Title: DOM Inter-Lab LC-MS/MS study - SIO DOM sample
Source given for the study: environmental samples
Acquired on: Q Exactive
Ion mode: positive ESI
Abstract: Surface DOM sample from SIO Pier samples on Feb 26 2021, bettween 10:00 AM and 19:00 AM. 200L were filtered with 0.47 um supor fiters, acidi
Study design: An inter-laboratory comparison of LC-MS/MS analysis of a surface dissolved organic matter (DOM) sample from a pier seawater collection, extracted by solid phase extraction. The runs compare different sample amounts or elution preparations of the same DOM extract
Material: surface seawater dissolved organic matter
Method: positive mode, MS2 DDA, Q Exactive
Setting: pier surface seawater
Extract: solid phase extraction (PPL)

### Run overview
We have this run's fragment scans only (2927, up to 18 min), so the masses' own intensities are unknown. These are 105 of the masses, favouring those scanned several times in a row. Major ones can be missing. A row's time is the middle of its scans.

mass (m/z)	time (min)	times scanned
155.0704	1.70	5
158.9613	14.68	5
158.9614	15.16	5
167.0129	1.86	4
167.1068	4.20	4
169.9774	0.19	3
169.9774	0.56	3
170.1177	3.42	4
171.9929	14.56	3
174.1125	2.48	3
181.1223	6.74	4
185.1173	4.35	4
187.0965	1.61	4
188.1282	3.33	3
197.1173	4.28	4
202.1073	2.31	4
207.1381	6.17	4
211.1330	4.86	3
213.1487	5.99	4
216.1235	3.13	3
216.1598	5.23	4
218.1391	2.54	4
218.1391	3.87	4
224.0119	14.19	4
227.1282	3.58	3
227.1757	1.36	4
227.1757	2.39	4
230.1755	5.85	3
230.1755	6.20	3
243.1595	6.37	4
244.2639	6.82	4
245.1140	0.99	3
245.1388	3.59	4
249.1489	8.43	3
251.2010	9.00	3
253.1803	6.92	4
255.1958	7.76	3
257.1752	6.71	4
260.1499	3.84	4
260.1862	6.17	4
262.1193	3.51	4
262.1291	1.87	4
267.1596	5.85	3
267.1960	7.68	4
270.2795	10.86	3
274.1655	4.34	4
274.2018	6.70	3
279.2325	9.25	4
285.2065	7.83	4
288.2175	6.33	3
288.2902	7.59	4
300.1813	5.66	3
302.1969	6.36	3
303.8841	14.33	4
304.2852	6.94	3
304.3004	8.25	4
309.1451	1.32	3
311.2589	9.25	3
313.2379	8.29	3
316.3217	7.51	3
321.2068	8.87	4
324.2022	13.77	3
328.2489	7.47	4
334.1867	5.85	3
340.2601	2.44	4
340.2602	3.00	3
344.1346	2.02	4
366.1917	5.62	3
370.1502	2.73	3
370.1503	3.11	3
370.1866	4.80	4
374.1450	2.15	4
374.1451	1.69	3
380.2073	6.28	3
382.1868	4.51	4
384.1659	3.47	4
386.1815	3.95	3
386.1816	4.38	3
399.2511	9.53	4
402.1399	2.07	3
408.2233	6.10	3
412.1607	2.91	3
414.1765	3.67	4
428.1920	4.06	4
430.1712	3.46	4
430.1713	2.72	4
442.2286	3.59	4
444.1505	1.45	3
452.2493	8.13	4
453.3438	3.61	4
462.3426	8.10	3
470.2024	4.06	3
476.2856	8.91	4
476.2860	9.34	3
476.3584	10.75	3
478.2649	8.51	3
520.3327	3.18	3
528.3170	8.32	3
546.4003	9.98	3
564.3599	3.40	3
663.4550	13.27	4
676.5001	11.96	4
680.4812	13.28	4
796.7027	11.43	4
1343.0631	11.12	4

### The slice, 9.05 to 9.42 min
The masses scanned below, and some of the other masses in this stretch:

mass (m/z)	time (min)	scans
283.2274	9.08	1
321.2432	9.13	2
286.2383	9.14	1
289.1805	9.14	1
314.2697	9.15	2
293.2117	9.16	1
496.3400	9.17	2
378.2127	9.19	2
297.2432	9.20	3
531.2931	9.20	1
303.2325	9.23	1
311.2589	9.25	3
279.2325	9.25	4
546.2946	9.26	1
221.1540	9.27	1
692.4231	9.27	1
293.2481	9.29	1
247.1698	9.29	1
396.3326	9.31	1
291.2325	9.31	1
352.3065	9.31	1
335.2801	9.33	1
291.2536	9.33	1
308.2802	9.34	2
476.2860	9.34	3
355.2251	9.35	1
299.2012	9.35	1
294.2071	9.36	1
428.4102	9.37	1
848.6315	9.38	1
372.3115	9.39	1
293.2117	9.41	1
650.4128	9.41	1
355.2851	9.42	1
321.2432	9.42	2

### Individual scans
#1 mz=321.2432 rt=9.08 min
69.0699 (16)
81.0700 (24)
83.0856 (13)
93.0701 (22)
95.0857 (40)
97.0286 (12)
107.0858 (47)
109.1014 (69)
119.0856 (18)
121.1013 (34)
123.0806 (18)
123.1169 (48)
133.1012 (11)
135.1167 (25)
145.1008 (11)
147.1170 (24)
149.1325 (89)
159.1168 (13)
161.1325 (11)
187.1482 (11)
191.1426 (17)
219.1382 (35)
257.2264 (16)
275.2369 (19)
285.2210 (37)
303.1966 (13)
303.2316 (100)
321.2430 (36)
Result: Ion C20H33O3+, likely [M+H]+ of C20H32O3; structure open. Estimated probability 0.83. Likely class: Prenol lipids.

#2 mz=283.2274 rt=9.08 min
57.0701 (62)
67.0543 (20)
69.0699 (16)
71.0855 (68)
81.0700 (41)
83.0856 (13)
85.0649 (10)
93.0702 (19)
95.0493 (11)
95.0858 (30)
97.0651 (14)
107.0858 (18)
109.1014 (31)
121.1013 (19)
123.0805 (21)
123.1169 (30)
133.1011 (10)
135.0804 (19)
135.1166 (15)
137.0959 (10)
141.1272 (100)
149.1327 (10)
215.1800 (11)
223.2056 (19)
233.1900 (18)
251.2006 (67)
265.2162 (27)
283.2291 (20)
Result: The ion is C17H31O3+. Estimated probability 0.96.

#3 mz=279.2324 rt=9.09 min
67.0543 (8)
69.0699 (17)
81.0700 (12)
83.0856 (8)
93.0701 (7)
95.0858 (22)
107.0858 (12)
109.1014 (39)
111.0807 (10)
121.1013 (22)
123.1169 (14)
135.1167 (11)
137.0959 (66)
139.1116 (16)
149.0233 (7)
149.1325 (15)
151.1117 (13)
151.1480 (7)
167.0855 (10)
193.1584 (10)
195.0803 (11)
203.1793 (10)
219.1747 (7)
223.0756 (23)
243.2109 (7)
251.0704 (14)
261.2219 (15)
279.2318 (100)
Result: The ion is C18H31O2+. Estimated probability 0.99.

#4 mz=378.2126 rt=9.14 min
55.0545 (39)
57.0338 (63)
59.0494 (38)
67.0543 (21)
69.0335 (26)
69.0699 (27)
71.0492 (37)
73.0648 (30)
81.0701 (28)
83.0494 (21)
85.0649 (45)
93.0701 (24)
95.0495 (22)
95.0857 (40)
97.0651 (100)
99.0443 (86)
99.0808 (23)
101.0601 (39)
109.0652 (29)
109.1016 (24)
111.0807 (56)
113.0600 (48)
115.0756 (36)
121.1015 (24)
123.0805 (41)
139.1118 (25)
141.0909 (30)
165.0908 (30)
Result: The ion is C17H32NO8+. Estimated probability 0.91.
Candidates for C17H28O8 [M+NH4]+, with the chance of each: C(OCC(COCC1CO1)(COCC1CO1)COCC1CO1)C1CO1: 23%; not listed: 77%

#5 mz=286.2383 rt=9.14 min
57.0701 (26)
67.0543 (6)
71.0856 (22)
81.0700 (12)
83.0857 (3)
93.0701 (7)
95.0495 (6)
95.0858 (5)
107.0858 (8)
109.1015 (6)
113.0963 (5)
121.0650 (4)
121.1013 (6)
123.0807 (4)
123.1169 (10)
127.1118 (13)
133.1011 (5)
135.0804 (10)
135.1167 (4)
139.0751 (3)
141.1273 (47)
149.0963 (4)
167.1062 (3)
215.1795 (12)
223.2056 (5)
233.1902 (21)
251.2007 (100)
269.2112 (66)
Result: The ion is C16H32NO3+. Estimated probability 1.00.

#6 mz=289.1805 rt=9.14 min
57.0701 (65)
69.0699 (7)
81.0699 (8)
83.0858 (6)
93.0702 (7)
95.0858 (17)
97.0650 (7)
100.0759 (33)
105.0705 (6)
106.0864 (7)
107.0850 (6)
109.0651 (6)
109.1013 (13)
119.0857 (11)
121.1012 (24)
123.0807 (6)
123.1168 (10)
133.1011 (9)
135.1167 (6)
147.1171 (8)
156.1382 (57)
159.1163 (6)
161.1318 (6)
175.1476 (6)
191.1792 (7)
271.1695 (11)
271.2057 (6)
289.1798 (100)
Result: Precursor loses H2O to 271.1695. Tentative composition C18H25O3+. Estimated probability 0.82.

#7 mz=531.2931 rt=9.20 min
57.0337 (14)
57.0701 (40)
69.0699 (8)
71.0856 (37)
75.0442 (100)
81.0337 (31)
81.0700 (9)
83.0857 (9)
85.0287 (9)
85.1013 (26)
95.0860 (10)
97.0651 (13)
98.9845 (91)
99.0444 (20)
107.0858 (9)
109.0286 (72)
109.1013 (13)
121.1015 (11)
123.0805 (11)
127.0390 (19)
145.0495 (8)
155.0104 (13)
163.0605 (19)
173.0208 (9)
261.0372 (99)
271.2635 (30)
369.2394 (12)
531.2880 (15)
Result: Precursor loses C6H10O5 to 369.2394. Tentatively the lipid LPI O-14:0 (C23H47O11P, [M+H]+). Estimated probability 0.64.

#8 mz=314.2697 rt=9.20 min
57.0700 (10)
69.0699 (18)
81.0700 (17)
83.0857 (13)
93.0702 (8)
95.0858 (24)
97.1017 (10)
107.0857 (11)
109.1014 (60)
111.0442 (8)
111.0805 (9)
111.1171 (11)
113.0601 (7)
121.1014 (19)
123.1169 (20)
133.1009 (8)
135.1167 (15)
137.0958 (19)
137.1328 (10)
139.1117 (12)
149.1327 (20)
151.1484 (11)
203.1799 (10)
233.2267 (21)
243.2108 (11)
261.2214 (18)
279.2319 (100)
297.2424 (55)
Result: Ion C18H36NO3+, likely [M+NH4]+ of C18H32O3; structure open. Estimated probability 0.98.

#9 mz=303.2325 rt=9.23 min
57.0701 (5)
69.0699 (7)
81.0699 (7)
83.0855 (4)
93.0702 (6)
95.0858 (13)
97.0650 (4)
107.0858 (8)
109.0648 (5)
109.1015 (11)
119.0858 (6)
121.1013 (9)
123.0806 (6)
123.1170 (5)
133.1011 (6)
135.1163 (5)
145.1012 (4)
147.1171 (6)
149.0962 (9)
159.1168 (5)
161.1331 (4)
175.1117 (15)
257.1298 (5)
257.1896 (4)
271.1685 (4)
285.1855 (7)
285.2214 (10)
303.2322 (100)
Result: The ion is C20H31O2+. Estimated probability 1.00.

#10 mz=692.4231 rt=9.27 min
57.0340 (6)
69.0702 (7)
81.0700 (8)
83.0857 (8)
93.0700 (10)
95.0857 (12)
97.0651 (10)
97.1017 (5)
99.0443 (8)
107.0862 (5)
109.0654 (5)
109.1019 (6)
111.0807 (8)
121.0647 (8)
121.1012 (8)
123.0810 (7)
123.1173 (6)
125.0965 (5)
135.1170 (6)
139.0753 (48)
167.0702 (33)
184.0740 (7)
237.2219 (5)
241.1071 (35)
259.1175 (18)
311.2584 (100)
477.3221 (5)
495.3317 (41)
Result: Fragments with one fitting formula: 111.0807 C7H11O+, 97.0651 C6H9O+, 95.0857 C7H11+, 93.0700 C7H9+, 81.0700 C6H9+. Formula candidates: C34H62NO13+ 0.65. If right, neutral C34H58O13, [M+NH4]+. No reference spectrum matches.

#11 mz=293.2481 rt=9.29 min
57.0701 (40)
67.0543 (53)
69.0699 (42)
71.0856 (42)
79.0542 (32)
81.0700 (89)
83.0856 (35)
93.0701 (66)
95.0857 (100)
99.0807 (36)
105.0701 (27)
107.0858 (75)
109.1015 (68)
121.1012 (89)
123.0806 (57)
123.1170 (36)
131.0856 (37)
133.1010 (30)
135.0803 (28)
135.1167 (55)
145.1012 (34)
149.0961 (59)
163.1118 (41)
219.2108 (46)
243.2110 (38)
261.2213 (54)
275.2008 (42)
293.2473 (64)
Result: The ion is C19H33O2+. Estimated probability 1.00. Likely class: Fatty Acyls.

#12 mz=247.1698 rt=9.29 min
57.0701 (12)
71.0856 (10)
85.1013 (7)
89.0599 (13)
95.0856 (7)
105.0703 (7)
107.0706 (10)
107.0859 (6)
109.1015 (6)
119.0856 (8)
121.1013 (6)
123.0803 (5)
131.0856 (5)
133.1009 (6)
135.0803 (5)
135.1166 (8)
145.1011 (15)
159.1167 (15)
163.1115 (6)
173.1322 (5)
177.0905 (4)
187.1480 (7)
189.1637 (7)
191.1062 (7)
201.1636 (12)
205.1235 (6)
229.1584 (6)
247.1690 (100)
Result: The ion is C16H23O2+. Estimated probability 1.00.

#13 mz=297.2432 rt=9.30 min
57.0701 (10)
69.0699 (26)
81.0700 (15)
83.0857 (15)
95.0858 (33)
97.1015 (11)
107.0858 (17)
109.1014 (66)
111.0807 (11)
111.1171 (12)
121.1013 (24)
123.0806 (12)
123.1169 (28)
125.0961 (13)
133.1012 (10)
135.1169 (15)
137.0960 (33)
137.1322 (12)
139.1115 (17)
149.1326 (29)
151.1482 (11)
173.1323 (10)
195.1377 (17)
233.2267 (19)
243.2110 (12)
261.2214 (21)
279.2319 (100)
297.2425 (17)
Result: Comes out with scan 8, and together they fit one molecule, C18H32O3, as [M+NH4]+ there and [M+H]+ here. That would make the ion C18H33O3+.

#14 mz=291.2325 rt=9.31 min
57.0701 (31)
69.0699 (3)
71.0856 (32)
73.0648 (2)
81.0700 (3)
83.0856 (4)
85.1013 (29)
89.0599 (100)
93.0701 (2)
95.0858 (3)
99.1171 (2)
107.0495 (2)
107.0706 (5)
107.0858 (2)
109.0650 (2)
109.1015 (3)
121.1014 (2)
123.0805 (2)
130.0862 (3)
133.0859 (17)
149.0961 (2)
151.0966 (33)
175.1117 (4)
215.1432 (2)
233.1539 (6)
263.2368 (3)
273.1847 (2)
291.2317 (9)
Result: The ion is C19H31O2+. Estimated probability 0.99.

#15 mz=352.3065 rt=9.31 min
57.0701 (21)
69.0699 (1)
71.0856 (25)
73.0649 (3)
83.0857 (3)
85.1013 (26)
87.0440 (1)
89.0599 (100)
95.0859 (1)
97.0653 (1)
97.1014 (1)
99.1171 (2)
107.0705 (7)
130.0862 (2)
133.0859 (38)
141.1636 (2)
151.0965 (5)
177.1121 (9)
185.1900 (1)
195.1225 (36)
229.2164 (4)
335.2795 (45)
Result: Ion C18H42NO5+, likely [M+NH4]+ of C18H38O5; structure open. Estimated probability 0.98. Likely class: Organooxygen compounds.
Candidates for C18H38O5 [M+NH4]+, with the chance of each: 2-[2-[2-(2-decoxyethoxy)ethoxy]ethoxy]ethanol, CCCCCCCCCCOCCOCCOCCOCCO: 37%; 2-[2-[2-[2-(8-methylnonoxy)ethoxy]ethoxy]ethoxy]ethanol, CC(C)CCCCCCCOCCOCCOCCOCCO: 5%; not listed: 58%

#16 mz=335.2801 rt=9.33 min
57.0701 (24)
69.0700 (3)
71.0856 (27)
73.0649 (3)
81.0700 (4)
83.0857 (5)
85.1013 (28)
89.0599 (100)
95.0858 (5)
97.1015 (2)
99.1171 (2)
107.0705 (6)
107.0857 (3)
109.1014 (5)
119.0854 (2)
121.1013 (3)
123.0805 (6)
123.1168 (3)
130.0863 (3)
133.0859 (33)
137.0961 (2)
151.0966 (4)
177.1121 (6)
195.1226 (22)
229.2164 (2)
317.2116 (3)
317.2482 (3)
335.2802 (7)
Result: Elutes with scan 15, and the two masses fit one molecule, C18H38O5, as [M+NH4]+ there and [M+H]+ here. [M+H]+ of C18H38O5; a weak lead is 2-[2-[2-(2-decoxyethoxy)ethoxy]ethoxy]ethanol, CCCCCCCCCCOCCOCCOCCOCCO or something close to it. Estimated probability 0.68. Likely class: Organooxygen compounds.

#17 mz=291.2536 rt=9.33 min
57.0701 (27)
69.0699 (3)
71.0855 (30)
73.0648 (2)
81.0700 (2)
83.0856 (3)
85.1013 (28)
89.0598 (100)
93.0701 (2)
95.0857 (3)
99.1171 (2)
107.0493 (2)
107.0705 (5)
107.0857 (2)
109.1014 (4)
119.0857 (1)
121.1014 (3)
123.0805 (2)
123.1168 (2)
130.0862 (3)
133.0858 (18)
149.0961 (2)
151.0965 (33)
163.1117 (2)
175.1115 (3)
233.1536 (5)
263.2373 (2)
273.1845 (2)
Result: [M+H]+ of C16H34O4; a weak lead is 2-[2-(2-decoxyethoxy)ethoxy]ethanol, CCCCCCCCCCOCCOCCOCCO or something close to it. Estimated probability 0.53. Likely class: Organooxygen compounds.

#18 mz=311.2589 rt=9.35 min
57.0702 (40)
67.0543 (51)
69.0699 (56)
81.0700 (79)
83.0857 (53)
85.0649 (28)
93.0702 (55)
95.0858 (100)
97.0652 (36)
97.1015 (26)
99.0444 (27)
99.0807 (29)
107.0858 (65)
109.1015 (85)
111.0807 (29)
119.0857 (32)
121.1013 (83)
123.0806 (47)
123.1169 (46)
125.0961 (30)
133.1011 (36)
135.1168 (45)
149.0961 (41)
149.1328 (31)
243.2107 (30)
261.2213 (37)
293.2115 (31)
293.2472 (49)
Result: The ion is C19H35O3+. Estimated probability 1.00.

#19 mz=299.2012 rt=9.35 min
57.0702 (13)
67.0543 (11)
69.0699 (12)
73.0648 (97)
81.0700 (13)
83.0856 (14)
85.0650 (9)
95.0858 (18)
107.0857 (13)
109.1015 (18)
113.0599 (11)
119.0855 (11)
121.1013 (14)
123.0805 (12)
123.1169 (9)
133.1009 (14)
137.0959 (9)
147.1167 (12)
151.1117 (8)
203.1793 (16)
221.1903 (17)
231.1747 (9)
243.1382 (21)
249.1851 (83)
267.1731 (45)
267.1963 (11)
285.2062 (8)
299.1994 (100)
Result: The ion is C20H27O2+. Estimated probability 0.99.

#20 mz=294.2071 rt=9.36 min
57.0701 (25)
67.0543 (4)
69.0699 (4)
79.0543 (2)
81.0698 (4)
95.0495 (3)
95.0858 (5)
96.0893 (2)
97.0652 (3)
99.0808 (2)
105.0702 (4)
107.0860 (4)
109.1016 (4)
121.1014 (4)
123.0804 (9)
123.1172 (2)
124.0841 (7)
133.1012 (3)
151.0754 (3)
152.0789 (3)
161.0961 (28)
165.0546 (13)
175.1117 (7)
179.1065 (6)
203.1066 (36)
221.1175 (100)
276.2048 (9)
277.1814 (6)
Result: The ion is C17H28NO3+. Estimated probability 1.00.

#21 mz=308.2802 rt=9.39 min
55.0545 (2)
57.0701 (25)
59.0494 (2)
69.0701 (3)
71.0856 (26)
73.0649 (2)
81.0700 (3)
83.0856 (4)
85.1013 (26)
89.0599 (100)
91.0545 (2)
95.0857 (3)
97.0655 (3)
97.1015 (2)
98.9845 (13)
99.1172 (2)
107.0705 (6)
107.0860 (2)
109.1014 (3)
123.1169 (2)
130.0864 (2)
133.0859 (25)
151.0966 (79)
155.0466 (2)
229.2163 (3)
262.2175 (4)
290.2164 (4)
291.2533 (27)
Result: Appears at about the same time as scan 17, and the two masses fit one molecule, C16H34O4, as [M+H]+ there and [M+NH4]+ here. That would make the ion C16H38NO4+.
Candidates for C16H34O4 [M+NH4]+, with the chance of each: 2-[2-(2-decoxyethoxy)ethoxy]ethanol, CCCCCCCCCCOCCOCCOCCO: 49%; 2-[2-[2-(8-methylnonoxy)ethoxy]ethoxy]ethanol, CC(C)CCCCCCCOCCOCCOCCO: 14%; 2-[2-[2-(3-methylnonoxy)ethoxy]ethoxy]ethanol, CCCCCCC(C)CCOCCOCCOCCO: 6%; 2-[2-[2-(7-methylnonoxy)ethoxy]ethoxy]ethanol, CCC(C)CCCCCCOCCOCCOCCO: 4%; not listed: 27%

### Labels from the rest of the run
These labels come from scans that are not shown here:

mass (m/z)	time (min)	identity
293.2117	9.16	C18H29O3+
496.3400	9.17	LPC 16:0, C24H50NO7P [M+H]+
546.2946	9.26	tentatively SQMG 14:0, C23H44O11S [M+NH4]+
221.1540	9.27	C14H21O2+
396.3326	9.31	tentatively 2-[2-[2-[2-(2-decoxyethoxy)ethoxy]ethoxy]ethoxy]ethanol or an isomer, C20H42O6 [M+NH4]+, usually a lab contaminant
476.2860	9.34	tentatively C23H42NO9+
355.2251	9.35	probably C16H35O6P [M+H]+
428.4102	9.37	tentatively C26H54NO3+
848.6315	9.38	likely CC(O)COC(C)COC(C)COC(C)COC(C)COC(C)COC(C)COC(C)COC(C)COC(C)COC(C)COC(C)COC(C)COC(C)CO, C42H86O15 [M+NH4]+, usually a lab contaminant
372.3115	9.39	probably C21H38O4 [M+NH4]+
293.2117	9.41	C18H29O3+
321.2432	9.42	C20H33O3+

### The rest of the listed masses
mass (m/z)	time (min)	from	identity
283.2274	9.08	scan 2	C17H31O3+
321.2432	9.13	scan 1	probably C20H32O3 [M+H]+
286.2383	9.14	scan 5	C16H32NO3+
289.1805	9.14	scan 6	tentatively C18H25O3+
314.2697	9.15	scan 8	probably C18H32O3 [M+NH4]+
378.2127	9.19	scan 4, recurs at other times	C17H32NO8+ (perhaps background, or a peak's tail)
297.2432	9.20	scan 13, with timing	probably [M+H]+ of the molecule that gives 314.2697 (C18H32O3)
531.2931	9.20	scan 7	tentatively LPI O-14:0, C23H47O11P [M+H]+
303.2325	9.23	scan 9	C20H31O2+
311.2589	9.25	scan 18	C19H35O3+
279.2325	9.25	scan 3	C18H31O2+
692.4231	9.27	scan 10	unknown
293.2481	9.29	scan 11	C19H33O2+
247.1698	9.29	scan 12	C16H23O2+
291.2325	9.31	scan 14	C19H31O2+
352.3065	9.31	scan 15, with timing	probably [M+NH4]+ of the molecule that gives 335.2801 (C18H38O5), usually a lab contaminant
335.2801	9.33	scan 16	tentatively 2-[2-[2-(2-decoxyethoxy)ethoxy]ethoxy]ethanol or an isomer, C18H38O5 [M+H]+, usually a lab contaminant
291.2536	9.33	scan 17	tentatively 2-[2-(2-decoxyethoxy)ethoxy]ethanol or an isomer, C16H34O4 [M+H]+, usually a lab contaminant
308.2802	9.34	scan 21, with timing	probably [M+NH4]+ of the molecule that gives 291.2536 (tentatively 2-[2-(2-decoxyethoxy)ethoxy]ethanol or an isomer), usually a lab contaminant
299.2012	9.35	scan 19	C20H27O2+
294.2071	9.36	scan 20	C17H28NO3+
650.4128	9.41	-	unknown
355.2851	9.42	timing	probably [M+H]+ of the molecule that gives 372.3115 (C21H38O4)

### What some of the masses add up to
- At 9.15 min, 2 masses probably come from one molecule, C18H32O3: 314.2697 [M+NH4]+ and 297.2432 [M+H]+.
- At 9.33 min, 2 masses probably come from one molecule, tentatively 2-[2-[2-(2-decoxyethoxy)ethoxy]ethoxy]ethanol or an isomer (C18H38O5), usually a lab contaminant: 335.2801 [M+H]+ and 352.3065 [M+NH4]+.
- At 9.33 min, 2 masses probably come from one molecule, tentatively 2-[2-(2-decoxyethoxy)ethoxy]ethanol or an isomer (C16H34O4), usually a lab contaminant: 291.2536 [M+H]+ and 308.2802 [M+NH4]+.
- At 9.39 min, 2 masses probably come from one molecule, C21H38O4: 372.3115 [M+NH4]+ and 355.2851 [M+H]+.